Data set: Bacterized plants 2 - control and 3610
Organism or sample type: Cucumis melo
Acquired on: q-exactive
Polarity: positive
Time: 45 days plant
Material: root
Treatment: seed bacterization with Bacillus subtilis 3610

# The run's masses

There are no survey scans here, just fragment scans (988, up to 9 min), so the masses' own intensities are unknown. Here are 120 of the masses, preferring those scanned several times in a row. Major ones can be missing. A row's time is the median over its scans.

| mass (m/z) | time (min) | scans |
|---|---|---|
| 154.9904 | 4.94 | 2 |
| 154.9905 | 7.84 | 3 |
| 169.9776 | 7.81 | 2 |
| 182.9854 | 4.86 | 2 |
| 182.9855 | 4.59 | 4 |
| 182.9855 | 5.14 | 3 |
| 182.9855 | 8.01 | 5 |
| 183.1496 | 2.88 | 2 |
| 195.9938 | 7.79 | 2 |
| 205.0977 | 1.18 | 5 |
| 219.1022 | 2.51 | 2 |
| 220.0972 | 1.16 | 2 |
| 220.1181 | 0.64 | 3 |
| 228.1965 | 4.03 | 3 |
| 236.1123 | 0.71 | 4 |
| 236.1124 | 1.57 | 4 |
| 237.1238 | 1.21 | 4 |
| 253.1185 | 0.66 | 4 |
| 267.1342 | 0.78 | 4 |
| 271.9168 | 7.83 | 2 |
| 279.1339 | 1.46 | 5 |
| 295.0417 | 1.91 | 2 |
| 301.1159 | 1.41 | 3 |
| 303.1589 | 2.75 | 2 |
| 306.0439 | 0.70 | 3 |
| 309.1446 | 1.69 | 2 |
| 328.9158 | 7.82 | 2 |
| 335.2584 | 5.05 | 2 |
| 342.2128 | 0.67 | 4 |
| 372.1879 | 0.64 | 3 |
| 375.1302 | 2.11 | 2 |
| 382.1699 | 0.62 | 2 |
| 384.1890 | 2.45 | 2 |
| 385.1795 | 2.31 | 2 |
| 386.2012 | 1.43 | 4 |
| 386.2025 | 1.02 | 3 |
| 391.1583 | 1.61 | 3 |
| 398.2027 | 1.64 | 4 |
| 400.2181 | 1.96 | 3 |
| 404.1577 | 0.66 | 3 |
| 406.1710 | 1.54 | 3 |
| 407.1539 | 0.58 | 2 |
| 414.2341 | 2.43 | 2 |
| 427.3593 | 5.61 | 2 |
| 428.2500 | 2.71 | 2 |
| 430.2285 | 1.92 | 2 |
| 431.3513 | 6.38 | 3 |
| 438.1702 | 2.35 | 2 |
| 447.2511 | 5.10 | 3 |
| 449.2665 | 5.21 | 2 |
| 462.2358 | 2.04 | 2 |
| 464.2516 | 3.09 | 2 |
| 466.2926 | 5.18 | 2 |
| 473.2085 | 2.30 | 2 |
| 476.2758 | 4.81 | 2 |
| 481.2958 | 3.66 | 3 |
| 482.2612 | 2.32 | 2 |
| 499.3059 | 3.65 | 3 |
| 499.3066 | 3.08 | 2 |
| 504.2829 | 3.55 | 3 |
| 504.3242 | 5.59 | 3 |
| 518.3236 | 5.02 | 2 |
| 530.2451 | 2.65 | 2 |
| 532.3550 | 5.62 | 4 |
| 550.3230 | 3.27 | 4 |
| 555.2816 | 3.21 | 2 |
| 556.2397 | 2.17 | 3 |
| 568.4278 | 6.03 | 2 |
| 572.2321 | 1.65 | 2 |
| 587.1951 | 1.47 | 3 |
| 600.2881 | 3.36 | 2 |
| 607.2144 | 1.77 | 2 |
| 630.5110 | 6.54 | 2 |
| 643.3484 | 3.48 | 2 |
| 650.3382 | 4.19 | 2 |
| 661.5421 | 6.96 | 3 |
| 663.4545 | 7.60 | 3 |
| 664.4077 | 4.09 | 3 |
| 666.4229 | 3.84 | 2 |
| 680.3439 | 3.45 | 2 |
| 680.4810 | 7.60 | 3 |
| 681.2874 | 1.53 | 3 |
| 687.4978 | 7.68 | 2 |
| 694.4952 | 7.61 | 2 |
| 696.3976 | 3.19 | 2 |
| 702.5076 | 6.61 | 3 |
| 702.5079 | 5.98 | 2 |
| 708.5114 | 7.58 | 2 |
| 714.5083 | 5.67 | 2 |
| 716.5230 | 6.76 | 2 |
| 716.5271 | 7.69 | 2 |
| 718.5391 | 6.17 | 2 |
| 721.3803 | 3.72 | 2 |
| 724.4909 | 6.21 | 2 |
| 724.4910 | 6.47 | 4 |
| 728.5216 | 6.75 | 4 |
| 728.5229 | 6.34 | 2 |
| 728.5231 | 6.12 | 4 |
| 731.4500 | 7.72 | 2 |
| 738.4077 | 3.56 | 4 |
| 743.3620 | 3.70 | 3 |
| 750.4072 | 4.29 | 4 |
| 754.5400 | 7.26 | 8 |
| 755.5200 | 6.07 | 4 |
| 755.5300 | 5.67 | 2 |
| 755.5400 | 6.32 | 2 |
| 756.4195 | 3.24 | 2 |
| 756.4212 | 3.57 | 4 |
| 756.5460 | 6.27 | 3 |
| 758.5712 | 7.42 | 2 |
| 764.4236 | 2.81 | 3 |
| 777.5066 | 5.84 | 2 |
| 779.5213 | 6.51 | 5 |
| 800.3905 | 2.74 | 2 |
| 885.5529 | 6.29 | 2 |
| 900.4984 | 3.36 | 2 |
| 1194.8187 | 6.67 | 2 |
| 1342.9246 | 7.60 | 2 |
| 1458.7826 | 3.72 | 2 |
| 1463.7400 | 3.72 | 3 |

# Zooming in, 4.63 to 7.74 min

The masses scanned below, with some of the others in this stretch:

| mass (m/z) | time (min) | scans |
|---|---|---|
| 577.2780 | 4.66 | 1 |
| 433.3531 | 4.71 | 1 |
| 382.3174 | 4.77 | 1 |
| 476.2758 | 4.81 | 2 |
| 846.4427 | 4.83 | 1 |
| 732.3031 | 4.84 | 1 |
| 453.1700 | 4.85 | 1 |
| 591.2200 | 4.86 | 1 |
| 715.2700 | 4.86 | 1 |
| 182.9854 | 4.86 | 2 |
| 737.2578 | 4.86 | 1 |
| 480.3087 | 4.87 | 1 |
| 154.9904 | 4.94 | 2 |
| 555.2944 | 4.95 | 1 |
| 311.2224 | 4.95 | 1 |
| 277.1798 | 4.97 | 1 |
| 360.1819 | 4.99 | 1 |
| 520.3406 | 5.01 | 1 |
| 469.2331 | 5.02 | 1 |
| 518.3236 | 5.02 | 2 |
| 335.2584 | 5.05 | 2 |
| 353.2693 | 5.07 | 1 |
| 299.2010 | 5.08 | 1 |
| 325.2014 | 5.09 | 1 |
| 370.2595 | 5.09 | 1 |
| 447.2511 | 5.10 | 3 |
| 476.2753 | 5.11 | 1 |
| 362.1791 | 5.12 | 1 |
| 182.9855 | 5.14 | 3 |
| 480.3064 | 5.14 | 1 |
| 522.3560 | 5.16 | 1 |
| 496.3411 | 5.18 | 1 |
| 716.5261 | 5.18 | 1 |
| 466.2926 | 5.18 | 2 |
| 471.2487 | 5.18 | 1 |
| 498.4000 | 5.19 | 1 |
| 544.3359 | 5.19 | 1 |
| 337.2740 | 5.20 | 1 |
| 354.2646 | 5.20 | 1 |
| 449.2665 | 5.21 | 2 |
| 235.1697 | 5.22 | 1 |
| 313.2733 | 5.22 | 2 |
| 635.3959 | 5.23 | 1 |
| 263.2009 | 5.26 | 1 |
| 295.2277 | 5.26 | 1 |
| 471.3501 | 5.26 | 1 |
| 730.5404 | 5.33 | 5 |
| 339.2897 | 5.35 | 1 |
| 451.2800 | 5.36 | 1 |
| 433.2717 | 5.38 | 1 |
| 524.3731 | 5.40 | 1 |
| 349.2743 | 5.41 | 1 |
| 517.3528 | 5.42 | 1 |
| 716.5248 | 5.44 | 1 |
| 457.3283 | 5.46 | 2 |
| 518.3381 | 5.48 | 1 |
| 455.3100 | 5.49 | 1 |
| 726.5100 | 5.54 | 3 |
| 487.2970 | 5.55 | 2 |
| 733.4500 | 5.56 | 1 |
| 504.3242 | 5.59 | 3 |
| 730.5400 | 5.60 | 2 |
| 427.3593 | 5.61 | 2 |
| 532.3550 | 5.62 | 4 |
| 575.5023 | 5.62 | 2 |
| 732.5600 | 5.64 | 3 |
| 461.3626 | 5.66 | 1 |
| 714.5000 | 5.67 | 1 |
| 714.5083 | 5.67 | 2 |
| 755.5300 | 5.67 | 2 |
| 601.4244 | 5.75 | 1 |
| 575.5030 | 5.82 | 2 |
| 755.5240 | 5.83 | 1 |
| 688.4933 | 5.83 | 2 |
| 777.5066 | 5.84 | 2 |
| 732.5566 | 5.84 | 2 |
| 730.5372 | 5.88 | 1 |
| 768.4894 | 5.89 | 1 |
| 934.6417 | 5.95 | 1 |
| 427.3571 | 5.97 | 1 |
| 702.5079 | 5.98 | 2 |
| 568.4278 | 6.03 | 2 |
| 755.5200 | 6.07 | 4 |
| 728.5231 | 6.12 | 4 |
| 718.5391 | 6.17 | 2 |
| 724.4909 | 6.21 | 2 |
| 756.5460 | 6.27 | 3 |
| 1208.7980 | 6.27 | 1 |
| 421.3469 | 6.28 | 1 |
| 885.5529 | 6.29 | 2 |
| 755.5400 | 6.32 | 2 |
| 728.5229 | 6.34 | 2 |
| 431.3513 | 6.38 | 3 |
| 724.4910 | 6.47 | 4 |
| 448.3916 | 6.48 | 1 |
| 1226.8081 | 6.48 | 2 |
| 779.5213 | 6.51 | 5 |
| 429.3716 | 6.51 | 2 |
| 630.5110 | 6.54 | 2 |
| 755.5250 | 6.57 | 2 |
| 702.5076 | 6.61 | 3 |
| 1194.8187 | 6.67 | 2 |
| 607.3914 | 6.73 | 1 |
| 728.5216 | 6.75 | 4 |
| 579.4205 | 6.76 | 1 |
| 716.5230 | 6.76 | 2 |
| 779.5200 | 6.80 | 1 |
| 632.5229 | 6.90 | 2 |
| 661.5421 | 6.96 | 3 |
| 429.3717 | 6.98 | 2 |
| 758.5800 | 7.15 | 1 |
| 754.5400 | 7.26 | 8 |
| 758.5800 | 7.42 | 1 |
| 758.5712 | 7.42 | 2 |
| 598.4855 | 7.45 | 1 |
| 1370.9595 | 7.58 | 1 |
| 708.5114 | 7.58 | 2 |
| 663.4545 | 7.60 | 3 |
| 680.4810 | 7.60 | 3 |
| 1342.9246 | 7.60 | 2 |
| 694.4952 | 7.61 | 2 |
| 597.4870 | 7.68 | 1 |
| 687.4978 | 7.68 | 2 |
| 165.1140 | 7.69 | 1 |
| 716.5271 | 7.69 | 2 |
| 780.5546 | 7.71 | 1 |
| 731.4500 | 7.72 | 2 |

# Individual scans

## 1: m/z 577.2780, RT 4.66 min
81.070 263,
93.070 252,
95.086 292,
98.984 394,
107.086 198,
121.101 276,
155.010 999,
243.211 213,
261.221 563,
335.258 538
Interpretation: Ion formula probably C27H46O11P+.
Peaks: 81.070 C6H9+; 93.070 C7H9+; 95.086 C7H11+; 98.984 H4O4P+; 107.086 C8H11+; 121.101 C9H13+; 155.010 C3H8O5P+; 243.211 C18H27+; 261.221 C18H29O+; 335.258 C21H35O3+

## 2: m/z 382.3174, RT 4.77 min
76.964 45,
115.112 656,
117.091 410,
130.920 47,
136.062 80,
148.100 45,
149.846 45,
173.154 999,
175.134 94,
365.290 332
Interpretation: C19H44NO6+; most likely C19H40O6 as [M+NH4]+. No structure assigned.
Possible structures for C19H40O6 [M+NH4]+ (probability): 5,8,11,14-tetramethyl-4,7,10,13,16-pentaoxaicosan-2-ol, CCCCOCC(C)OCC(C)OCC(C)OCC(C)OCC(C)O 47%; CCCCOC(C)COC(C)COC(C)COC(C)COC(C)CO 11%; CC(C)COC(C)COC(C)COC(C)COC(C)COC(C)CO 9%; something else 33%
Peaks: 115.112 C7H15O+; 117.091 C6H13O2+; 173.154 C10H21O2+; 175.134 C9H19O3+; 365.290 C19H41O6+ loss of NH3

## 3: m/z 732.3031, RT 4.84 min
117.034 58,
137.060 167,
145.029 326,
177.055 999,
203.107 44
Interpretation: [M+NH4]+ of C40H42O12; best candidate, uncertain: COc1cc(C=CC(=O)OCC(Cc2ccc(O)c(OC)c2)C(COC(=O)C=Cc2ccc(O)c(OC)c2)Cc2ccc(O)c(OC)c2)ccc1O. Class: Dibenzylbutane lignans.
Possible structures for C40H42O12 [M+NH4]+ (probability): COc1cc(C=CC(=O)OCC(Cc2ccc(O)c(OC)c2)C(COC(=O)C=Cc2ccc(O)c(OC)c2)Cc2ccc(O)c(OC)c2)ccc1O 65%; COc1ccc(C=CC(=O)OCC(Cc2ccc(O)c(OC)c2)C(COC(=O)C=Cc2ccc(O)c(OC)c2)Cc2ccc(O)c(OC)c2)cc1O 7%; something else 28%
Peaks: 117.034 C8H5O+; 137.060 C8H9O2+; 145.029 C9H5O2+; 177.055 C10H9O3+; 203.107 C13H15O2+

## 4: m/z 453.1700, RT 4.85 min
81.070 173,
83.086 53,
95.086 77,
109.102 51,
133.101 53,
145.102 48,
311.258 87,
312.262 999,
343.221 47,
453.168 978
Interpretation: Fragments with one fitting formula: 133.101 C10H13+, 109.102 C8H13+, 95.086 C7H11+, 83.086 C6H11+, 81.070 C6H9+. No confident formula. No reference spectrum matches.

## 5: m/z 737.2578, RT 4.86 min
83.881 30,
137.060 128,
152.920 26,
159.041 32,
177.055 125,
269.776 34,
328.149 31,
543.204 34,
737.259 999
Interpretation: Comes out with scan 3, and together they fit one molecule, C40H42O12, as [M+NH4]+ there and [M+Na]+ here. [M+Na]+ of C40H42O12; best candidate, uncertain: COc1cc(C=CC(=O)OCC(Cc2ccc(O)c(OC)c2)C(COC(=O)C=Cc2ccc(O)c(OC)c2)Cc2ccc(O)c(OC)c2)ccc1O.
Possible structures for C40H42O12 [M+Na]+ (probability): COc1cc(C=CC(=O)OCC(Cc2ccc(O)c(OC)c2)C(COC(=O)C=Cc2ccc(O)c(OC)c2)Cc2ccc(O)c(OC)c2)ccc1O 60%; something else 40%
Peaks: 137.060 C8H9O2+; 159.041 C8H8NaO2+; 177.055 C10H9O3+; 543.204 C32H31O8+; 737.259 precursor

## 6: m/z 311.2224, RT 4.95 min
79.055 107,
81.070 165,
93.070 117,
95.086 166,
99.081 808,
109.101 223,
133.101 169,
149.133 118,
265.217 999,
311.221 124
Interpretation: Composition C18H31O4+; not identified further.
Peaks: 79.055 C6H7+; 81.070 C6H9+; 93.070 C7H9+; 95.086 C7H11+; 99.081 C6H11O+; 109.101 C8H13+; 133.101 C10H13+; 149.133 C11H17+; 265.217 C17H29O2+ loss of CH2O2; 311.221 precursor

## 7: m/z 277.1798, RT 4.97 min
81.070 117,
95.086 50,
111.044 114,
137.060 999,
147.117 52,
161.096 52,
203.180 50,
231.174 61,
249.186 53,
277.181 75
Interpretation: Composition C17H25O3+; not identified further.
Peaks: 81.070 C6H9+; 95.086 C7H11+; 111.044 C6H7O2+; 137.060 C8H9O2+; 147.117 C11H15+; 161.096 C11H13O+; 203.180 C15H23+ loss of C2H2O3; 231.174 C16H23O+ loss of CH2O2; 249.186 C16H25O2+ loss of CO; 277.181 precursor

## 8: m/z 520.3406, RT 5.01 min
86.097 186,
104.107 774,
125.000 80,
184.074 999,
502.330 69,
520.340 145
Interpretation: [M+H]+ of LPC 18:2, C26H50NO7P (rule-based lipid annotation).
Peaks: 86.097 C5H12N+; 104.107 C5H14NO+; 125.000 C2H6O4P+; 184.074 C5H15NO4P+; 502.330 C26H49NO6P+ loss of H2O; 520.340 precursor

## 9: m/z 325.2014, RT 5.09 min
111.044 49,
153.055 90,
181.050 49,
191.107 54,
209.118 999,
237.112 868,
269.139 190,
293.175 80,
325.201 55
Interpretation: Ion formula probably C18H29O5+.
Peaks: 111.044 C6H7O2+; 153.055 C8H9O3+; 181.050 C9H9O4+; 191.107 C12H15O2+; 209.118 C12H17O3+; 237.112 C13H17O4+ loss of C5H12O; 269.139 C14H21O5+ loss of C4H8; 293.175 C17H25O4+ loss of CH4O; 325.201 precursor

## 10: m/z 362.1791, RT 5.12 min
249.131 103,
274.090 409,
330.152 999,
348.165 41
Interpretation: Losses from the precursor: CH4O to 330.152. Formula candidates: C20H28NO3S+, score 0.73. The first would be C20H27NO3S as [M+H]+. Assuming C20H28NO3S+: peaks explained: 348.165 C19H26NO3S+, 330.152 C19H24NO2S+, 274.090 C15H16NO2S+, 249.131 C15H21OS+. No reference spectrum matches.

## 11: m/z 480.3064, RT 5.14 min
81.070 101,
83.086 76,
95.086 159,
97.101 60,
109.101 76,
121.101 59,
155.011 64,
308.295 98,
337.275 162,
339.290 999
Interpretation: [M+H]+ of LPE 18:1, C23H46NO7P (rule-based lipid annotation).
Peaks: 81.070 C6H9+; 83.086 C6H11+; 95.086 C7H11+; 97.101 C7H13+; 109.101 C8H13+; 121.101 C9H13+; 155.011 C3H8O5P+; 308.295 C20H38NO+; 337.275 C21H37O3+; 339.290 C21H39O3+

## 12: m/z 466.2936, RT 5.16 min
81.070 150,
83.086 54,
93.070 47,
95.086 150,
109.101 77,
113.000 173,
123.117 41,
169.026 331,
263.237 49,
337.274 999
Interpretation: Tentatively CCCCCC=CCC=CCCCCCCCC(=O)OCC(O)COP(=O)(O)OC or a related isomer (C22H41O7P, [M+NH4]+).
Peaks: 81.070 C6H9+; 83.086 C6H11+; 93.070 C7H9+; 95.086 C7H11+; 109.101 C8H13+; 113.000 CH6O4P+; 123.117 C9H15+; 169.026 C4H10O5P+; 263.237 C18H31O+; 337.274 C21H37O3+

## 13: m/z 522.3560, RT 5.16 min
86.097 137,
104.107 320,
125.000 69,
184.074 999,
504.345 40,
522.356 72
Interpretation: Level 3: LPC 18:1 | C26H52NO7P | [M+H]+.
Peaks: 86.097 C5H12N+; 104.107 C5H14NO+; 125.000 C2H6O4P+; 184.074 C5H15NO4P+; 504.345 C26H51NO6P+ loss of H2O; 522.356 precursor

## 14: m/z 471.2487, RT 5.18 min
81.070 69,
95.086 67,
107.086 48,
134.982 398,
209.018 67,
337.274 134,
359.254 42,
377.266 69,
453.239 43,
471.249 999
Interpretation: Appears at about the same time as scan 12, and together they fit one molecule, C22H41O7P, as [M+NH4]+ there and [M+Na]+ here. Tentatively CCCCCC=CCC=CCCCCCCCC(=O)OCC(O)COP(=O)(O)OC or a related isomer (C22H41O7P, [M+Na]+). Class: Glycerophospholipids.
Peaks: 81.070 C6H9+; 95.086 C7H11+; 107.086 C8H11+; 134.982 CH5NaO4P+; 209.018 C4H11NaO6P+; 337.274 C21H37O3+; 377.266 C21H38NaO4+ loss of CH3O3P; 453.239 C22H39NaO6P+ loss of H2O; 471.249 precursor

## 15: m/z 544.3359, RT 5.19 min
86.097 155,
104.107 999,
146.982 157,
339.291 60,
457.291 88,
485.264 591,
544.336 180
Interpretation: Elutes with scan 13, and together they fit one molecule, C26H52NO7P, as [M+H]+ there and [M+Na]+ here. Lipid LPC 18:1 (C26H52NO7P, [M+Na]+), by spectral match. Class: lysophosphatidylcholine.
Peaks: 86.097 C5H12N+; 104.107 C5H14NO+; 146.982 C2H5NaO4P+; 339.291 C21H39O3+; 485.264 C23H43NaO7P+ loss of C3H9N; 544.336 precursor

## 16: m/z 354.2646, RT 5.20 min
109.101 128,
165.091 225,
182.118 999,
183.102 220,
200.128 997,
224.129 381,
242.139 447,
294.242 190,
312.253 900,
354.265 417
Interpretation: Composition C20H36NO4+; not identified further.
Peaks: 109.101 C8H13+; 165.091 C10H13O2+; 182.118 C10H16NO2+; 183.102 C10H15O3+; 200.128 C10H18NO3+; 224.129 C12H18NO3+; 242.139 C12H20NO4+; 294.242 C18H32NO2+ loss of C2H4O2; 312.253 C18H34NO3+ loss of C2H2O; 354.265 precursor

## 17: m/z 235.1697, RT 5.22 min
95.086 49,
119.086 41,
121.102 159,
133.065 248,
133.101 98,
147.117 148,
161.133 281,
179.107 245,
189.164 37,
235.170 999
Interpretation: Composition C15H23O2+; not identified further.
Peaks: 95.086 C7H11+; 119.086 C9H11+; 121.102 C9H13+; 133.065 C9H9O+; 133.101 C10H13+; 147.117 C11H15+ loss of C4H8O2; 161.133 C12H17+ loss of C3H6O2; 179.107 C11H15O2+ loss of C4H8; 189.164 C14H21+ loss of CH2O2; 235.170 precursor

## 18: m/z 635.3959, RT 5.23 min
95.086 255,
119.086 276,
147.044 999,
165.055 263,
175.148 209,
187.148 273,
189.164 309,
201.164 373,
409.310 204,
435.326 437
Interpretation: C39H55O7+; most likely C39H54O7 as [M+H]+. No structure assigned.
Peaks: 95.086 C7H11+; 119.086 C9H11+; 147.044 C9H7O2+; 165.055 C9H9O3+; 175.148 C13H19+; 187.148 C14H19+; 189.164 C14H21+; 201.164 C15H21+; 409.310 C28H41O2+; 435.326 C30H43O2+

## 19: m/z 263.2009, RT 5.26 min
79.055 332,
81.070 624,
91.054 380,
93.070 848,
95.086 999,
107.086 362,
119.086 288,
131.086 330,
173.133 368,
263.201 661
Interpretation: Composition C17H27O2+; not identified further.
Peaks: 79.055 C6H7+; 81.070 C6H9+; 91.054 C7H7+; 93.070 C7H9+; 95.086 C7H11+; 107.086 C8H11+; 119.086 C9H11+; 131.086 C10H11+; 173.133 C13H17+ loss of C4H10O2; 263.201 precursor

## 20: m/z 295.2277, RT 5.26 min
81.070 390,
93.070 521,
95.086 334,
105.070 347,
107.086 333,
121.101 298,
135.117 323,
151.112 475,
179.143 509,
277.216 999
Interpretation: C18H31O3+; most likely C18H30O3 as [M+H]+. No structure assigned.
Peaks: 81.070 C6H9+; 93.070 C7H9+; 95.086 C7H11+; 105.070 C8H9+; 107.086 C8H11+; 121.101 C9H13+; 135.117 C10H15+; 151.112 C10H15O+; 179.143 C12H19O+; 277.216 C18H29O2+ loss of H2O

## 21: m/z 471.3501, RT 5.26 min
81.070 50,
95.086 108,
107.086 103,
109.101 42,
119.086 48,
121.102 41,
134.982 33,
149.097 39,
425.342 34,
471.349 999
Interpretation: Tentative: enoxolone (C30H46O4, [M+H]+), CC1(C(=O)O)CCC2(C)CCC3(C)C(=CC(=O)C4C5(C)CCC(O)C(C)(C)C5CCC43C)C2C1, or a close isomer. The spectrum does not separate it from CC1(C(=O)O)CCC2(C)CCC3(C)C(=C2C1)CC(=O)C1C2(C)CCC(O)C(C)(C)C2CCC13C.
Peaks: 81.070 C6H9+; 95.086 C7H11+; 107.086 C8H11+; 109.101 C8H13+; 119.086 C9H11+; 121.102 C9H13+; 149.097 C10H13O+; 471.349 precursor

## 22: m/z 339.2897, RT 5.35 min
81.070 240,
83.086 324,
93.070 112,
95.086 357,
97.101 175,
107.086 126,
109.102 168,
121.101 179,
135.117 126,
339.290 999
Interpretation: Composition C21H39O3+; not identified further.
Peaks: 81.070 C6H9+; 83.086 C6H11+; 93.070 C7H9+; 95.086 C7H11+; 97.101 C7H13+; 107.086 C8H11+; 109.102 C8H13+; 121.101 C9H13+; 135.117 C10H15+; 339.290 precursor

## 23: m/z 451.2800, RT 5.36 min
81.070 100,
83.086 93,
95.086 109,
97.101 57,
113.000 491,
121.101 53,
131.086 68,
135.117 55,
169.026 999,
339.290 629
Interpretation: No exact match. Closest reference: LPA 18:1 ([M+H]+ 437.2663), shifted by +14.0157 (+CH2). Formula C22H43O7P, [M+H]+. Most simply one more CH2 (methylated form or homolog), position undetermined. The link is tentative.
Peaks: 81.070 C6H9+; 83.086 C6H11+; 95.086 C7H11+; 97.101 C7H13+; 113.000 CH6O4P+; 121.101 C9H13+; 135.117 C10H15+; 169.026 C4H10O5P+; 339.290 C21H39O3+

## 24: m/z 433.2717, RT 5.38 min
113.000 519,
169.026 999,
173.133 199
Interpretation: Ion formula probably C22H42O6P+. This ion alone may not settle the call.
Peaks: 113.000 CH6O4P+; 169.026 C4H10O5P+; 173.133 C13H17+

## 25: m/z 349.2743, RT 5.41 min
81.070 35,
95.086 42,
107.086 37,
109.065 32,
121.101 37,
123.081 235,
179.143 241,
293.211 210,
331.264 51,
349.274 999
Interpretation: Composition C22H37O3+; not identified further.
Peaks: 81.070 C6H9+; 95.086 C7H11+; 107.086 C8H11+; 109.065 C7H9O+; 121.101 C9H13+; 123.081 C8H11O+; 179.143 C12H19O+; 293.211 C18H29O3+ loss of C4H8; 331.264 C22H35O2+ loss of H2O; 349.274 precursor

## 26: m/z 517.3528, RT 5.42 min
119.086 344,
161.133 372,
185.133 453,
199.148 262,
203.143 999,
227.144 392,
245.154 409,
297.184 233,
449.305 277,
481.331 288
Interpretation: Composition C31H49O6+; not identified further.
Peaks: 119.086 C9H11+; 161.133 C12H17+; 185.133 C14H17+; 199.148 C15H19+; 203.143 C14H19O+; 227.144 C16H19O+; 245.154 C16H21O2+; 297.184 C20H25O2+; 449.305 C30H41O3+; 481.331 C31H45O4+ loss of 2 H2O

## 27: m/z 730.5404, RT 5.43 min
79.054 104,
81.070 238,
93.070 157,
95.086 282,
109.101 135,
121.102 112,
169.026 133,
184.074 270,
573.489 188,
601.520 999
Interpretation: Composition C40H77NO8P+; not identified further. Class: Glycerophospholipids.
Peaks: 79.054 C6H7+; 81.070 C6H9+; 93.070 C7H9+; 95.086 C7H11+; 109.101 C8H13+; 121.102 C9H13+; 169.026 C4H10O5P+; 184.074 C5H15NO4P+; 573.489 C37H65O4+; 601.520 C39H69O4+

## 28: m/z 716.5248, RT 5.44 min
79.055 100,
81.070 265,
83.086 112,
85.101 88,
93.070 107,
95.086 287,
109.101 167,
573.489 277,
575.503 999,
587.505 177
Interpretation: Composition C39H75NO8P+; not identified further. Class: Glycerophospholipids.
Peaks: 79.055 C6H7+; 81.070 C6H9+; 83.086 C6H11+; 85.101 C6H13+; 93.070 C7H9+; 95.086 C7H11+; 109.101 C8H13+; 573.489 C37H65O4+; 575.503 C37H67O4+; 587.505 C38H67O4+

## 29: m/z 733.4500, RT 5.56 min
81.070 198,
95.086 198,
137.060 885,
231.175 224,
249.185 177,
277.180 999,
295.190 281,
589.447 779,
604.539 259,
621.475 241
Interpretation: Fragments with one fitting formula: 95.086 C7H11+, 81.070 C6H9+. Formula candidates: C39H66NaO11+, score 0.19; C41H65O11+, score 0.12. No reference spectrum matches.

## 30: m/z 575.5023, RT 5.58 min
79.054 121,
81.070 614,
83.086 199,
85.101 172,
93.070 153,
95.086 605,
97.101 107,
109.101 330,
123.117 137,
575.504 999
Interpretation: Ion formula probably C37H67O4+. This spectrum alone may not be enough to confirm it.
Peaks: 79.054 C6H7+; 81.070 C6H9+; 83.086 C6H11+; 85.101 C6H13+; 93.070 C7H9+; 95.086 C7H11+; 97.101 C7H13+; 109.101 C8H13+; 123.117 C9H15+; 575.504 precursor

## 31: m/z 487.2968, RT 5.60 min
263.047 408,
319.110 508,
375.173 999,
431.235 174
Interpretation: [M+H]+ of C29H43O4P; best candidate, uncertain: CC(C)(C)c1cc2c(c(C(C)(C)C)c1)OP(=O)(O)Oc1c(cc(C(C)(C)C)cc1C(C)(C)C)C2. Class: Organic phosphoric acids and derivatives.
Possible structures for C29H43O4P [M+H]+ (probability): CC(C)(C)c1cc2c(c(C(C)(C)C)c1)OP(=O)(O)Oc1c(cc(C(C)(C)C)cc1C(C)(C)C)C2 54%; CC(C)(C)c1ccc2c(C(C)(C)C)c1Cc1c(C(C)(C)C)ccc(c1C(C)(C)C)OP(=O)(O)O2 4%; COP1(=O)Oc2c(cc(C(C)(C)C)cc2C(C)(C)C)-c2cc(C(C)(C)C)cc(C(C)(C)C)c2O1 4%; CC(C)(C)c1cc2c(c(C(C)(C)C)c1)Cc1c(cc(C(C)(C)C)cc1C(C)(C)C)OP(=O)(O)O2 4%; something else 34%
Peaks: 263.047 C13H12O4P+; 319.110 C17H20O4P+; 375.173 C21H28O4P+; 431.235 C25H36O4P+ loss of C4H8

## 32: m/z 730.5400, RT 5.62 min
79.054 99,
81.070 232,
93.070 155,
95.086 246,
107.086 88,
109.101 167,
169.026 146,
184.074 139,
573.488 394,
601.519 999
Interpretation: C40H77NO8P+; most likely C40H76NO8P as [M+H]+. No structure assigned. Class: Glycerophospholipids.
Possible structures for C40H73O8P [M+NH4]+ (probability): CCC=CCC=CCC=CCCCCCCCC(=O)OC(COC(=O)CCCCCCCCCCCCCCCCC)COP(=O)(O)OC 19%; something else 81%
Peaks: 79.054 C6H7+; 81.070 C6H9+; 93.070 C7H9+; 95.086 C7H11+; 107.086 C8H11+; 109.101 C8H13+; 169.026 C4H10O5P+; 184.074 C5H15NO4P+; 573.488 C37H65O4+; 601.519 C39H69O4+

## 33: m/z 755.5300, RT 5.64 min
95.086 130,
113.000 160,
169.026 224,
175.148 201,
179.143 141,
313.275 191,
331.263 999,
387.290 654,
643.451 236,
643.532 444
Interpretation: Fragments with one fitting formula: 95.086 C7H11+. No confident formula. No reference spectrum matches.

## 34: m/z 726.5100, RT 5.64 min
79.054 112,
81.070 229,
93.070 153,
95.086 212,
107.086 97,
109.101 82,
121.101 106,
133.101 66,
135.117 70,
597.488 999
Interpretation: Tentatively CCC=CCC=CCC=CCCCCCCCC(=O)OC(COC(=O)CCCCCCCC=CCC=CCCCCC)COP(=O)(O)OC or a related isomer (C40H69O8P, [M+NH4]+). Class: Glycerophospholipids.
Peaks: 79.054 C6H7+; 81.070 C6H9+; 93.070 C7H9+; 95.086 C7H11+; 107.086 C8H11+; 109.101 C8H13+; 121.101 C9H13+; 133.101 C10H13+; 135.117 C10H15+

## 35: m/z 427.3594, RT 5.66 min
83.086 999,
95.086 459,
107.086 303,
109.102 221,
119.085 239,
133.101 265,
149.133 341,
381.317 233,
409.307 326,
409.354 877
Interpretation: Composition C29H47O2+; not identified further. Class: Steroids and steroid derivatives. A better scan would help confirm this.
Peaks: 83.086 C6H11+; 95.086 C7H11+; 107.086 C8H11+; 109.102 C8H13+; 119.085 C9H11+; 133.101 C10H13+; 149.133 C11H17+; 381.317 C27H41O+ loss of C2H6O

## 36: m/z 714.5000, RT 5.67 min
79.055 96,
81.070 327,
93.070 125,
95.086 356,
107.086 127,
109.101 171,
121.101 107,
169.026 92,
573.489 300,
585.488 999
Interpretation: Fragments with one fitting formula: 121.101 C9H13+, 109.101 C8H13+, 107.086 C8H11+, 95.086 C7H11+, 93.070 C7H9+, 81.070 C6H9+, 79.055 C6H7+. No confident formula. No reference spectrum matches.

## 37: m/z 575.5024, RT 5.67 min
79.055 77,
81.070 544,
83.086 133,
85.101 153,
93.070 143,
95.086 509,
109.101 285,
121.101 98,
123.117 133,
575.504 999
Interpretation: Ion formula probably C37H67O4+. This spectrum alone may not be enough to confirm it.
Peaks: 79.055 C6H7+; 81.070 C6H9+; 83.086 C6H11+; 85.101 C6H13+; 93.070 C7H9+; 95.086 C7H11+; 109.101 C8H13+; 121.101 C9H13+; 123.117 C9H15+; 575.504 precursor

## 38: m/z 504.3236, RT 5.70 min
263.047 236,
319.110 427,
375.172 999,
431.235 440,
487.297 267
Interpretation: Comes out with scan 31, and together they fit one molecule, C29H43O4P, as [M+H]+ there and [M+NH4]+ here. [M+NH4]+ of C29H43O4P; best candidate, uncertain: CC(C)(C)c1cc2c(c(C(C)(C)C)c1)OP(=O)(O)Oc1c(cc(C(C)(C)C)cc1C(C)(C)C)C2.
Possible structures for C29H43O4P [M+NH4]+ (probability): CC(C)(C)c1cc2c(c(C(C)(C)C)c1)OP(=O)(O)Oc1c(cc(C(C)(C)C)cc1C(C)(C)C)C2 63%; something else 37%
Peaks: 263.047 C13H12O4P+; 319.110 C17H20O4P+; 375.172 C21H28O4P+; 431.235 C25H36O4P+ loss of C4H11N; 487.297 C29H44O4P+ loss of NH3

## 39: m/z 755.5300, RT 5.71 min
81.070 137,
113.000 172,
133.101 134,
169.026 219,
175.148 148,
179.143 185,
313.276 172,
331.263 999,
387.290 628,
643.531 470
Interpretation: Fragments with one fitting formula: 133.101 C10H13+, 81.070 C6H9+. No confident formula. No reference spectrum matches.

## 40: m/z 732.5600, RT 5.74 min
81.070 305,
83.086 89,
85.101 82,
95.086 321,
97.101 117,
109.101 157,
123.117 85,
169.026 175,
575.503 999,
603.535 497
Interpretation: Fragments with one fitting formula: 123.117 C9H15+, 109.101 C8H13+, 97.101 C7H13+, 95.086 C7H11+, 85.101 C6H13+, 83.086 C6H11+, 81.070 C6H9+. Formula candidates: C40H78NO10+, score 0.25. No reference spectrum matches.

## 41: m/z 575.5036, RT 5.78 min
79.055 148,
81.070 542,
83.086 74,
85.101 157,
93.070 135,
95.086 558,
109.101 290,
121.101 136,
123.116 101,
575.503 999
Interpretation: Ion formula probably C37H67O4+. This spectrum alone may not be enough to confirm it.
Peaks: 79.055 C6H7+; 81.070 C6H9+; 83.086 C6H11+; 85.101 C6H13+; 93.070 C7H9+; 95.086 C7H11+; 109.101 C8H13+; 121.101 C9H13+; 123.116 C9H15+; 575.503 precursor

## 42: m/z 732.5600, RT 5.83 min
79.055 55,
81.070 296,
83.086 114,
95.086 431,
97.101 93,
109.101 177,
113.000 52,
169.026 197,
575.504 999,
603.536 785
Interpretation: Fragments with one fitting formula: 109.101 C8H13+, 97.101 C7H13+, 95.086 C7H11+, 83.086 C6H11+, 81.070 C6H9+, 79.055 C6H7+. No confident formula. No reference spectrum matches.

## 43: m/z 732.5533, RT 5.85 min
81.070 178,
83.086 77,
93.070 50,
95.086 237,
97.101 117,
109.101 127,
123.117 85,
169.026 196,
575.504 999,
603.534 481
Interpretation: C40H79NO8P+; most likely C40H75O8P as [M+NH4]+. No structure assigned. Class: Glycerophospholipids.
Peaks: 81.070 C6H9+; 83.086 C6H11+; 93.070 C7H9+; 95.086 C7H11+; 97.101 C7H13+; 109.101 C8H13+; 123.117 C9H15+; 169.026 C4H10O5P+; 575.504 C37H67O4+; 603.534 C39H71O4+

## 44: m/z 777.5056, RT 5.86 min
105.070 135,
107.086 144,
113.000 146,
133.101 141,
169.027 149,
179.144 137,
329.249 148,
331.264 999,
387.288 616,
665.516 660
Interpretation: Fragments with one fitting formula: 133.101 C10H13+, 107.086 C8H11+, 105.070 C8H9+. No confident formula. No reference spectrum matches.

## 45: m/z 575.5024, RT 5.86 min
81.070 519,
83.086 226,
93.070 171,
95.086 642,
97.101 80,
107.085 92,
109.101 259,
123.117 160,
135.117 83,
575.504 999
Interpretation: Ion formula probably C37H67O4+. This spectrum alone may not be enough to confirm it.
Peaks: 81.070 C6H9+; 83.086 C6H11+; 93.070 C7H9+; 95.086 C7H11+; 97.101 C7H13+; 107.085 C8H11+; 109.101 C8H13+; 123.117 C9H15+; 135.117 C10H15+; 575.504 precursor

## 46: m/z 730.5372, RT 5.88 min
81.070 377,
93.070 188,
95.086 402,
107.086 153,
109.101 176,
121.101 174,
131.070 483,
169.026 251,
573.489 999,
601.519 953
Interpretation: Tentatively CCC=CCC=CCC=CCCCCCCCCCC(=O)OC(COC(=O)CCCCCCCCCCCCCCC)COP(=O)(O)OC or a related isomer (C40H73O8P, [M+NH4]+).
Peaks: 81.070 C6H9+; 93.070 C7H9+; 95.086 C7H11+; 107.086 C8H11+; 109.101 C8H13+; 121.101 C9H13+; 131.070 C6H11O3+; 169.026 C4H10O5P+; 573.489 C37H65O4+; 601.519 C39H69O4+

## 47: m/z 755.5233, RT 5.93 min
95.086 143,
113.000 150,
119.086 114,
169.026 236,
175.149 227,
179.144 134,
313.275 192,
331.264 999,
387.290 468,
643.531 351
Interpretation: Formula candidates: C42H76O9P+, score 0.54. The first would be C42H75O9P as [M+H]+. Assuming C42H76O9P+: fragment formulas: 643.531 C41H71O5+, 387.290 C25H39O3+, 331.264 C22H35O2+, 313.275 C19H37O3+, 179.144 C12H19O+, 175.149 C13H19+, 169.026 C4H10O5P+, 119.086 C9H11+, 113.000 CH6O4P+, 95.086 C7H11+. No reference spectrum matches.

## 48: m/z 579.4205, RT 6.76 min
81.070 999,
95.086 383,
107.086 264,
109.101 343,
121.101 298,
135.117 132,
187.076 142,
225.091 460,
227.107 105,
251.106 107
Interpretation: Ion formula probably C41H55O2+.
Peaks: 81.070 C6H9+; 95.086 C7H11+; 107.086 C8H11+; 109.101 C8H13+; 121.101 C9H13+; 135.117 C10H15+; 187.076 C12H11O2+; 225.091 C15H13O2+; 227.107 C15H15O2+

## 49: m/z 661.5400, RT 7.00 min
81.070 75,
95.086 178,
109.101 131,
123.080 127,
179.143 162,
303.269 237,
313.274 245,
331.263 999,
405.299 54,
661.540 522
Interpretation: Formula candidates: C41H73O6+, score 0.81. The first would be C41H72O6 as [M+H]+. Assuming C41H73O6+: fragments: 405.299 C25H41O4+, 331.263 C22H35O2+, 313.274 C19H37O3+, 303.269 C21H35O+, 179.143 C12H19O+, 123.080 C8H11O+, 109.101 C8H13+, 95.086 C7H11+, 81.070 C6H9+. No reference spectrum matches.

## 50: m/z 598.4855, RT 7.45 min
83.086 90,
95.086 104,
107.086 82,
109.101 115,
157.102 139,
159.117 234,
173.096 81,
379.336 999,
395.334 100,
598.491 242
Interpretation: Fragments with one fitting formula: 159.117 C12H15+, 157.102 C12H13+, 109.101 C8H13+, 107.086 C8H11+, 95.086 C7H11+, 83.086 C6H11+. Formula candidates: C38H64NO4+, score 0.30. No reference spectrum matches.

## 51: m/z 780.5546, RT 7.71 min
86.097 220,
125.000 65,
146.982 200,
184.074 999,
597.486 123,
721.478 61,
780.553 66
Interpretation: Probably PC 36:5, C44H78NO8P, as [M+H]+.
Peaks: 86.097 C5H12N+; 125.000 C2H6O4P+; 184.074 C5H15NO4P+; 721.478 C41H70O8P+ loss of C3H9N; 780.553 precursor

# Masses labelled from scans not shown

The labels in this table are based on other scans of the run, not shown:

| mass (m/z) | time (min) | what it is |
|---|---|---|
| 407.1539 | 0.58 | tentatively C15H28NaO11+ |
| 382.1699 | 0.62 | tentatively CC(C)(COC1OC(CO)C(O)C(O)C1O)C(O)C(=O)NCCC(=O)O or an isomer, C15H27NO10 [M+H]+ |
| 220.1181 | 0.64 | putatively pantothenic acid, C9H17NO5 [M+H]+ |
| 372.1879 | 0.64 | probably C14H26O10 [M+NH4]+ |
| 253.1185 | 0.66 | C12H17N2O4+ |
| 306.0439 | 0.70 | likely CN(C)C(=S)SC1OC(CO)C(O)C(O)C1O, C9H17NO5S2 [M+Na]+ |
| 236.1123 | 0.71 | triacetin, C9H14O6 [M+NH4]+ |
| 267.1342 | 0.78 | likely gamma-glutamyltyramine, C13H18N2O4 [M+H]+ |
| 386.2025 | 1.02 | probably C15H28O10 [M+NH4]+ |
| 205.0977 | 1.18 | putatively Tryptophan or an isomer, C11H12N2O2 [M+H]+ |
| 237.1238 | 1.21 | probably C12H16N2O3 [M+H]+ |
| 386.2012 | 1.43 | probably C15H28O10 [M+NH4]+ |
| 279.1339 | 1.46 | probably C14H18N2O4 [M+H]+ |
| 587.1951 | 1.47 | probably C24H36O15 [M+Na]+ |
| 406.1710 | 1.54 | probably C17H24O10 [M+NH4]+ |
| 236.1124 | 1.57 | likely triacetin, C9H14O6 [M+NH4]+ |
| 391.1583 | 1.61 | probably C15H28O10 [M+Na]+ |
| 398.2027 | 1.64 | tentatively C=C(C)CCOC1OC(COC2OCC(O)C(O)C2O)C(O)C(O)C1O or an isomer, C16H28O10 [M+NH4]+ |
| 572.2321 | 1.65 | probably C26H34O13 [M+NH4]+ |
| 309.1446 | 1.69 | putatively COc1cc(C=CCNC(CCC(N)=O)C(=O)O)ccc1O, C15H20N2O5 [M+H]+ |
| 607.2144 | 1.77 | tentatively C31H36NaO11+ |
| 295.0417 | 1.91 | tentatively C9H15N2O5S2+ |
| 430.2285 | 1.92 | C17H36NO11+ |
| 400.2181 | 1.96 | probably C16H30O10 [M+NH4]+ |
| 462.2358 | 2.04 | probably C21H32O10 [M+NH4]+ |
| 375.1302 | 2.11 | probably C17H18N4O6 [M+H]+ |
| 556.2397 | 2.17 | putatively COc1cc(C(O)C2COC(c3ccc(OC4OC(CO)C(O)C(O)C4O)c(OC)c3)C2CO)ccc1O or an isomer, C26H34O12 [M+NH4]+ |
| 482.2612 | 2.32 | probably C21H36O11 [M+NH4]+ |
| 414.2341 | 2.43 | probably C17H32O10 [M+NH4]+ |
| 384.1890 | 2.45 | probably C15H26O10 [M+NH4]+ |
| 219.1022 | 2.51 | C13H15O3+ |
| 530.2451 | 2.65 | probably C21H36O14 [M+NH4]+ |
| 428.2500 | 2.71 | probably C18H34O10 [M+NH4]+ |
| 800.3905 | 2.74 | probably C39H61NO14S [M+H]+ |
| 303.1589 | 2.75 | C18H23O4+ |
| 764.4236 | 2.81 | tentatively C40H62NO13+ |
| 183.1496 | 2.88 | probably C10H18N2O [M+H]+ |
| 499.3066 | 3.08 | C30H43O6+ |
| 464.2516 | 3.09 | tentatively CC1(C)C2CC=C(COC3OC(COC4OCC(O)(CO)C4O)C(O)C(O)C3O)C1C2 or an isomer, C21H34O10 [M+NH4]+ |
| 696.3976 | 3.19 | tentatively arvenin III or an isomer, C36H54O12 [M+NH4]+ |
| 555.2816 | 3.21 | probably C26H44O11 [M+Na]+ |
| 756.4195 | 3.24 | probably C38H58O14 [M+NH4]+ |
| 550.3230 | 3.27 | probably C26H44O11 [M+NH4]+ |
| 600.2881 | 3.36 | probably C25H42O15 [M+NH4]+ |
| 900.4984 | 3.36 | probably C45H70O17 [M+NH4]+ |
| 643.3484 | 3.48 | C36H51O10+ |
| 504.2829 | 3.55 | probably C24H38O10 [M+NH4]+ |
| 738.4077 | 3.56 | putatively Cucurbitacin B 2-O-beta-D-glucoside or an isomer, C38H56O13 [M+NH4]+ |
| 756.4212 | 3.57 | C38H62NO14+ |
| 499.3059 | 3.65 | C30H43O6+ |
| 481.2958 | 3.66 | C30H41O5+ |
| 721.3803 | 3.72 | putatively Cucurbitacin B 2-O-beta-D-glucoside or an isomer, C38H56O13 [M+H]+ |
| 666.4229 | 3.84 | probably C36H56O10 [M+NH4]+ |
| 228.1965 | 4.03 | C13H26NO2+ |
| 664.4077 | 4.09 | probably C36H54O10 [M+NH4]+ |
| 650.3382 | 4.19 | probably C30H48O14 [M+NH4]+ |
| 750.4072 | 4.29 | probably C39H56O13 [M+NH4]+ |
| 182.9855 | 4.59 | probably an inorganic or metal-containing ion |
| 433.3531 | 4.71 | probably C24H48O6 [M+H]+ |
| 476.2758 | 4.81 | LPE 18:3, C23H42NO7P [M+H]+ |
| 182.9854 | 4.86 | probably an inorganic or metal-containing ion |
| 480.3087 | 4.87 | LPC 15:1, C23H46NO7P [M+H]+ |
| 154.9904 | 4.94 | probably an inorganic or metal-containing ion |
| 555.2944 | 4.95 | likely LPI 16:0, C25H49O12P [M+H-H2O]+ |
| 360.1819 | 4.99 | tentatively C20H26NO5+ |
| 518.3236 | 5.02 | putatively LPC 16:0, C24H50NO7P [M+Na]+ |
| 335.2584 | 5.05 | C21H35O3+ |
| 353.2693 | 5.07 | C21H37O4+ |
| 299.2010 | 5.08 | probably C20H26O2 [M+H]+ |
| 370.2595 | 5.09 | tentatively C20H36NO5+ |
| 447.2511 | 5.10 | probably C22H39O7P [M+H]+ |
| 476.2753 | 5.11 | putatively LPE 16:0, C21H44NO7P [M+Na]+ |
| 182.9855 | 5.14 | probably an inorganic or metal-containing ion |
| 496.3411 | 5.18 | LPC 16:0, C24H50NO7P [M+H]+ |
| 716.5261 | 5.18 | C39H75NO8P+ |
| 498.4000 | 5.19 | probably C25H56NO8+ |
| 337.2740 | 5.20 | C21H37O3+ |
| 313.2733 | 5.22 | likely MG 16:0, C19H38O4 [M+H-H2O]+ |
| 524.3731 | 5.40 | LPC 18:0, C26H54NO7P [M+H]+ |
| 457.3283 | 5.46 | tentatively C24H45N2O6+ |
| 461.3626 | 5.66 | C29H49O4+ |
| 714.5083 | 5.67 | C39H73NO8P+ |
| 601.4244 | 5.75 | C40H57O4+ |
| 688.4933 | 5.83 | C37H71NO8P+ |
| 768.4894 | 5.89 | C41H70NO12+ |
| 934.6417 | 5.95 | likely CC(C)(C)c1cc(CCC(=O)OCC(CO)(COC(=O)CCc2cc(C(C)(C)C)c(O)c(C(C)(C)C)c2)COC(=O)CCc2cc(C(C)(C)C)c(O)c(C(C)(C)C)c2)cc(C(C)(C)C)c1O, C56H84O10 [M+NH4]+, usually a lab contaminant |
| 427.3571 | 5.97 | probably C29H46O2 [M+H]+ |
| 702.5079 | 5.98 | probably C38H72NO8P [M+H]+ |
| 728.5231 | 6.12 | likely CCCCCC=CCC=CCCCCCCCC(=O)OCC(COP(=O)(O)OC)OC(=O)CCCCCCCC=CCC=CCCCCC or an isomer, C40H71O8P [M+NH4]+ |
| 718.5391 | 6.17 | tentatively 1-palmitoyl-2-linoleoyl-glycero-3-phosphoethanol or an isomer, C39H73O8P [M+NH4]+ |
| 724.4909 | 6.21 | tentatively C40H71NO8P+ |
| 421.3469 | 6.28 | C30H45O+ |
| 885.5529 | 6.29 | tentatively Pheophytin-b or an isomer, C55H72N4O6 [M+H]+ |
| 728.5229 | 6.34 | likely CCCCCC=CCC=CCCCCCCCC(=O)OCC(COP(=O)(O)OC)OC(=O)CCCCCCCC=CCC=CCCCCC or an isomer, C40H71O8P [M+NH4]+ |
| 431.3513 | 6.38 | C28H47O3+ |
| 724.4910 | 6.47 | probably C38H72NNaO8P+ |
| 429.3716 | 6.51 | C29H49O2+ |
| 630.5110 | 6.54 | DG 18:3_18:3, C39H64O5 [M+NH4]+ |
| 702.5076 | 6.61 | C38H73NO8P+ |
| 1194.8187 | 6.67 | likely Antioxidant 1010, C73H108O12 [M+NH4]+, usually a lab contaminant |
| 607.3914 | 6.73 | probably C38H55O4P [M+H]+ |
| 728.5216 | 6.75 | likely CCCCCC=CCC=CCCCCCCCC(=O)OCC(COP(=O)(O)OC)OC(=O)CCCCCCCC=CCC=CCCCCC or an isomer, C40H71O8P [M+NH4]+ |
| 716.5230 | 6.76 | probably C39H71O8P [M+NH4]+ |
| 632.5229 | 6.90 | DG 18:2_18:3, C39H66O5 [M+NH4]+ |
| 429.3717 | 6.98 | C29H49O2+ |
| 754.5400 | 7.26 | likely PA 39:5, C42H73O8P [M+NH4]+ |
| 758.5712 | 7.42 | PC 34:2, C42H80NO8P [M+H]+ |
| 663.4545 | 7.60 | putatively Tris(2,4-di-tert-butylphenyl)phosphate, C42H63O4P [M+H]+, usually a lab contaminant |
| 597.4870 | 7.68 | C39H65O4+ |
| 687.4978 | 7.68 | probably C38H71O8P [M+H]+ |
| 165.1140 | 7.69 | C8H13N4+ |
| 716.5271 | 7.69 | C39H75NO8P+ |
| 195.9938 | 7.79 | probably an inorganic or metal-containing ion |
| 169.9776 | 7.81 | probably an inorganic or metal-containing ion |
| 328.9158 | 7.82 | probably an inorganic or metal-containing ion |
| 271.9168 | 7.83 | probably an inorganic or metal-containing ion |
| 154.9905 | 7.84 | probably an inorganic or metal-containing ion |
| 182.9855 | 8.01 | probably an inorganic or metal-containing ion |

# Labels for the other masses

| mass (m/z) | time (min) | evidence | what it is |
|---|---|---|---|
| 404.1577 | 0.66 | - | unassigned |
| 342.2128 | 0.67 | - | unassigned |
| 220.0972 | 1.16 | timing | probably [M+H-NH3]+ of the molecule that gives 237.1238 (C12H16N2O3) |
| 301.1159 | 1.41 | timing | probably [M+Na]+ of the molecule that gives 279.1339 (C14H18N2O4) |
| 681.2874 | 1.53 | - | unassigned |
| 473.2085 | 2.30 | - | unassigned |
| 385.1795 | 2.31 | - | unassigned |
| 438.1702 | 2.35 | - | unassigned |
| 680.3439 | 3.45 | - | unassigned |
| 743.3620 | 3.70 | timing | probably [M+Na]+ of the molecule that gives 721.3803 (putatively Cucurbitacin B 2-O-beta-D-glucoside or an isomer) |
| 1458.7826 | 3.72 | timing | probably [2M+NH4]+ of the molecule that gives 721.3803 (putatively Cucurbitacin B 2-O-beta-D-glucoside or an isomer) |
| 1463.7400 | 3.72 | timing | probably [2M+Na]+ of the molecule that gives 721.3803 (putatively Cucurbitacin B 2-O-beta-D-glucoside or an isomer) |
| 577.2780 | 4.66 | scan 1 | tentatively C27H46O11P+ |
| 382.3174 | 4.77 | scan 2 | probably C19H40O6 [M+NH4]+ |
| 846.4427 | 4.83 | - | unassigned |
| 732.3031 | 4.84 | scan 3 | tentatively COc1cc(C=CC(=O)OCC(Cc2ccc(O)c(OC)c2)C(COC(=O)C=Cc2ccc(O)c(OC)c2)Cc2ccc(O)c(OC)c2)ccc1O, C40H42O12 [M+NH4]+ |
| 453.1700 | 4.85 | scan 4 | unassigned |
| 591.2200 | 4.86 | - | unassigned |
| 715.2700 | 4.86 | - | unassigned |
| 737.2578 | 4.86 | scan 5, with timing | probably [M+Na]+ of the molecule that gives 732.3031 (C40H42O12) |
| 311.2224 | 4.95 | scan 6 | C18H31O4+ |
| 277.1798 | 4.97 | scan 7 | C17H25O3+ |
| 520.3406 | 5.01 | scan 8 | LPC 18:2, C26H50NO7P [M+H]+ |
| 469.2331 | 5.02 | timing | probably [M+Na]+ of the molecule that gives 447.2511 (C22H39O7P) |
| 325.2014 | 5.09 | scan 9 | tentatively C18H29O5+ |
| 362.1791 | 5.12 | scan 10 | unassigned |
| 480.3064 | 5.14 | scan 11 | LPE 18:1, C23H46NO7P [M+H]+ |
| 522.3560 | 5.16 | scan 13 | LPC 18:1, C26H52NO7P [M+H]+ |
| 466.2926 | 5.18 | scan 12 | tentatively CCCCCC=CCC=CCCCCCCCC(=O)OCC(O)COP(=O)(O)OC or an isomer, C22H41O7P [M+NH4]+ |
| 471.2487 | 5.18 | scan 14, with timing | probably [M+Na]+ of the molecule that gives 466.2926 (tentatively CCCCCC=CCC=CCCCCCCCC(=O)OCC(O)COP(=O)(O)OC or an isomer) |
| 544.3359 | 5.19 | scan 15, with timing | probably [M+Na]+ of the molecule that gives 522.3560 (LPC 18:1) |
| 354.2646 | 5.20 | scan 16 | C20H36NO4+ |
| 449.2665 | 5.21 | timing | probably [M+H]+ of the molecule that gives 466.2926 (tentatively CCCCCC=CCC=CCCCCCCCC(=O)OCC(O)COP(=O)(O)OC or an isomer) |
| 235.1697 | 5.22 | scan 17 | C15H23O2+ |
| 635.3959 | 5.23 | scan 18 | probably C39H54O7 [M+H]+ |
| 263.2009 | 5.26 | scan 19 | C17H27O2+ |
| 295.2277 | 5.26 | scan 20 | probably C18H30O3 [M+H]+ |
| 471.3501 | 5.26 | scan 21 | tentatively enoxolone or an isomer, C30H46O4 [M+H]+ |
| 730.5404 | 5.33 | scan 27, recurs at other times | C40H77NO8P+ (perhaps background, or a peak's tail) |
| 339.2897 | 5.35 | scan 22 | C21H39O3+ |
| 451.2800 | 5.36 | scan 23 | probably C22H43O7P [M+H]+ |
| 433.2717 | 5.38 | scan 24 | tentatively C22H42O6P+ |
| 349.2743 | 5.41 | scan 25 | C22H37O3+ |
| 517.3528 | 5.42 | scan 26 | C31H49O6+ |
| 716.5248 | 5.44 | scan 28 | C39H75NO8P+ |
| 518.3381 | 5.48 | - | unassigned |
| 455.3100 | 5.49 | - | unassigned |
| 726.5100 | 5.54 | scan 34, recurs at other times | tentatively CCC=CCC=CCC=CCCCCCCCC(=O)OC(COC(=O)CCCCCCCC=CCC=CCCCCC)COP(=O)(O)OC or an isomer, C40H69O8P [M+NH4]+ (perhaps background, or a peak's tail) |
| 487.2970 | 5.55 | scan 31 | tentatively CC(C)(C)c1cc2c(c(C(C)(C)C)c1)OP(=O)(O)Oc1c(cc(C(C)(C)C)cc1C(C)(C)C)C2, C29H43O4P [M+H]+, usually a lab contaminant |
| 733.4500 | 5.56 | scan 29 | unassigned |
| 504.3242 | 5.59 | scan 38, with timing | probably [M+NH4]+ of the molecule that gives 487.2970 (C29H43O4P), usually a lab contaminant |
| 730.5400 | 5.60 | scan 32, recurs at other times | probably C40H76NO8P [M+H]+ (perhaps background, or a peak's tail) |
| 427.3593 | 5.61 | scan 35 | probably C29H47O2+ |
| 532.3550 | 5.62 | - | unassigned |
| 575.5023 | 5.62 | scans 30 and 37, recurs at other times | tentatively C37H67O4+ (perhaps background, or a peak's tail) |
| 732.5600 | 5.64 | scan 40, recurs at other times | unassigned (perhaps background, or a peak's tail) |
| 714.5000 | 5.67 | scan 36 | unassigned |
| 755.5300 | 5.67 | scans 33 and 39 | unassigned |
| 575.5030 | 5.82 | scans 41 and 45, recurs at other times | tentatively C37H67O4+ (perhaps background, or a peak's tail) |
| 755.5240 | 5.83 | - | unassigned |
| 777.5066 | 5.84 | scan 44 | unassigned |
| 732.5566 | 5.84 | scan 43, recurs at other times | probably C40H75O8P [M+NH4]+ (perhaps background, or a peak's tail) |
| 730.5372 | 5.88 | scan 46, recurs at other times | tentatively CCC=CCC=CCC=CCCCCCCCCCC(=O)OC(COC(=O)CCCCCCCCCCCCCCC)COP(=O)(O)OC or an isomer, C40H73O8P [M+NH4]+ (perhaps background, or a peak's tail) |
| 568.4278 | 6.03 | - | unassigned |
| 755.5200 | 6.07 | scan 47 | unassigned |
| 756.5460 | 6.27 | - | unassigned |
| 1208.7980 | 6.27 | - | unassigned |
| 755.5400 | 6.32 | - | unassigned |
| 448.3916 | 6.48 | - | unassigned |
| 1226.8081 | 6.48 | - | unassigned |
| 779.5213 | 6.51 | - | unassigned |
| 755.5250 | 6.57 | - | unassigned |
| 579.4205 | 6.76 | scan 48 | tentatively C41H55O2+ |
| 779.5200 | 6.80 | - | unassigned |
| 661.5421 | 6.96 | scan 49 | unassigned |
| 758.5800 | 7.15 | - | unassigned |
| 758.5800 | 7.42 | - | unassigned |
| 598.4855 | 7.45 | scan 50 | unassigned |
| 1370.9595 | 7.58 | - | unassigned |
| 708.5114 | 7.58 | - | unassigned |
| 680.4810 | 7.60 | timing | probably [M+NH4]+ of the molecule that gives 663.4545 (putatively Tris(2,4-di-tert-butylphenyl)phosphate), usually a lab contaminant |
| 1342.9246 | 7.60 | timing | probably [2M+NH4]+ of the molecule that gives 663.4545 (putatively Tris(2,4-di-tert-butylphenyl)phosphate), usually a lab contaminant |
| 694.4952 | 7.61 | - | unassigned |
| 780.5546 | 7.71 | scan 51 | likely PC 36:5, C44H78NO8P [M+H]+ |
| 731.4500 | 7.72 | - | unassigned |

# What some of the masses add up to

- At 1.21 min, 2 masses probably come from one molecule, C12H16N2O3: 237.1238 [M+H]+ and 220.0972 [M+H-NH3]+.
- At 1.46 min, 2 masses probably come from one molecule, C14H18N2O4: 279.1339 [M+H]+ and 301.1159 [M+Na]+.
- At 3.72 min, 4 masses probably come from one molecule, putatively Cucurbitacin B 2-O-beta-D-glucoside or an isomer (C38H56O13): 721.3803 [M+H]+, 743.3620 [M+Na]+, 1463.7400 [2M+Na]+ and 1458.7826 [2M+NH4]+.
- At 4.84 min, 2 masses probably come from one molecule, tentatively COc1cc(C=CC(=O)OCC(Cc2ccc(O)c(OC)c2)C(COC(=O)C=Cc2ccc(O)c(OC)c2)Cc2ccc(O)c(OC)c2)ccc1O (C40H42O12): 732.3031 [M+NH4]+ and 737.2578 [M+Na]+.
- At 5.10 min, 2 masses probably come from one molecule, C22H39O7P: 447.2511 [M+H]+ and 469.2331 [M+Na]+.
- At 5.16 min, 2 masses probably come from one molecule, LPC 18:1 (C26H52NO7P): 522.3560 [M+H]+ and 544.3359 [M+Na]+.
- At 5.18 min, 3 masses probably come from one molecule, tentatively CCCCCC=CCC=CCCCCCCCC(=O)OCC(O)COP(=O)(O)OC or an isomer (C22H41O7P): 466.2926 [M+NH4]+, 449.2665 [M+H]+ and 471.2487 [M+Na]+.
- At 5.55 min, 2 masses probably come from one molecule, tentatively CC(C)(C)c1cc2c(c(C(C)(C)C)c1)OP(=O)(O)Oc1c(cc(C(C)(C)C)cc1C(C)(C)C)C2 (C29H43O4P), usually a lab contaminant: 487.2970 [M+H]+ and 504.3242 [M+NH4]+.
- At 7.60 min, 3 masses probably come from one molecule, putatively Tris(2,4-di-tert-butylphenyl)phosphate (C42H63O4P), usually a lab contaminant: 663.4545 [M+H]+, 680.4810 [M+NH4]+ and 1342.9246 [2M+NH4]+.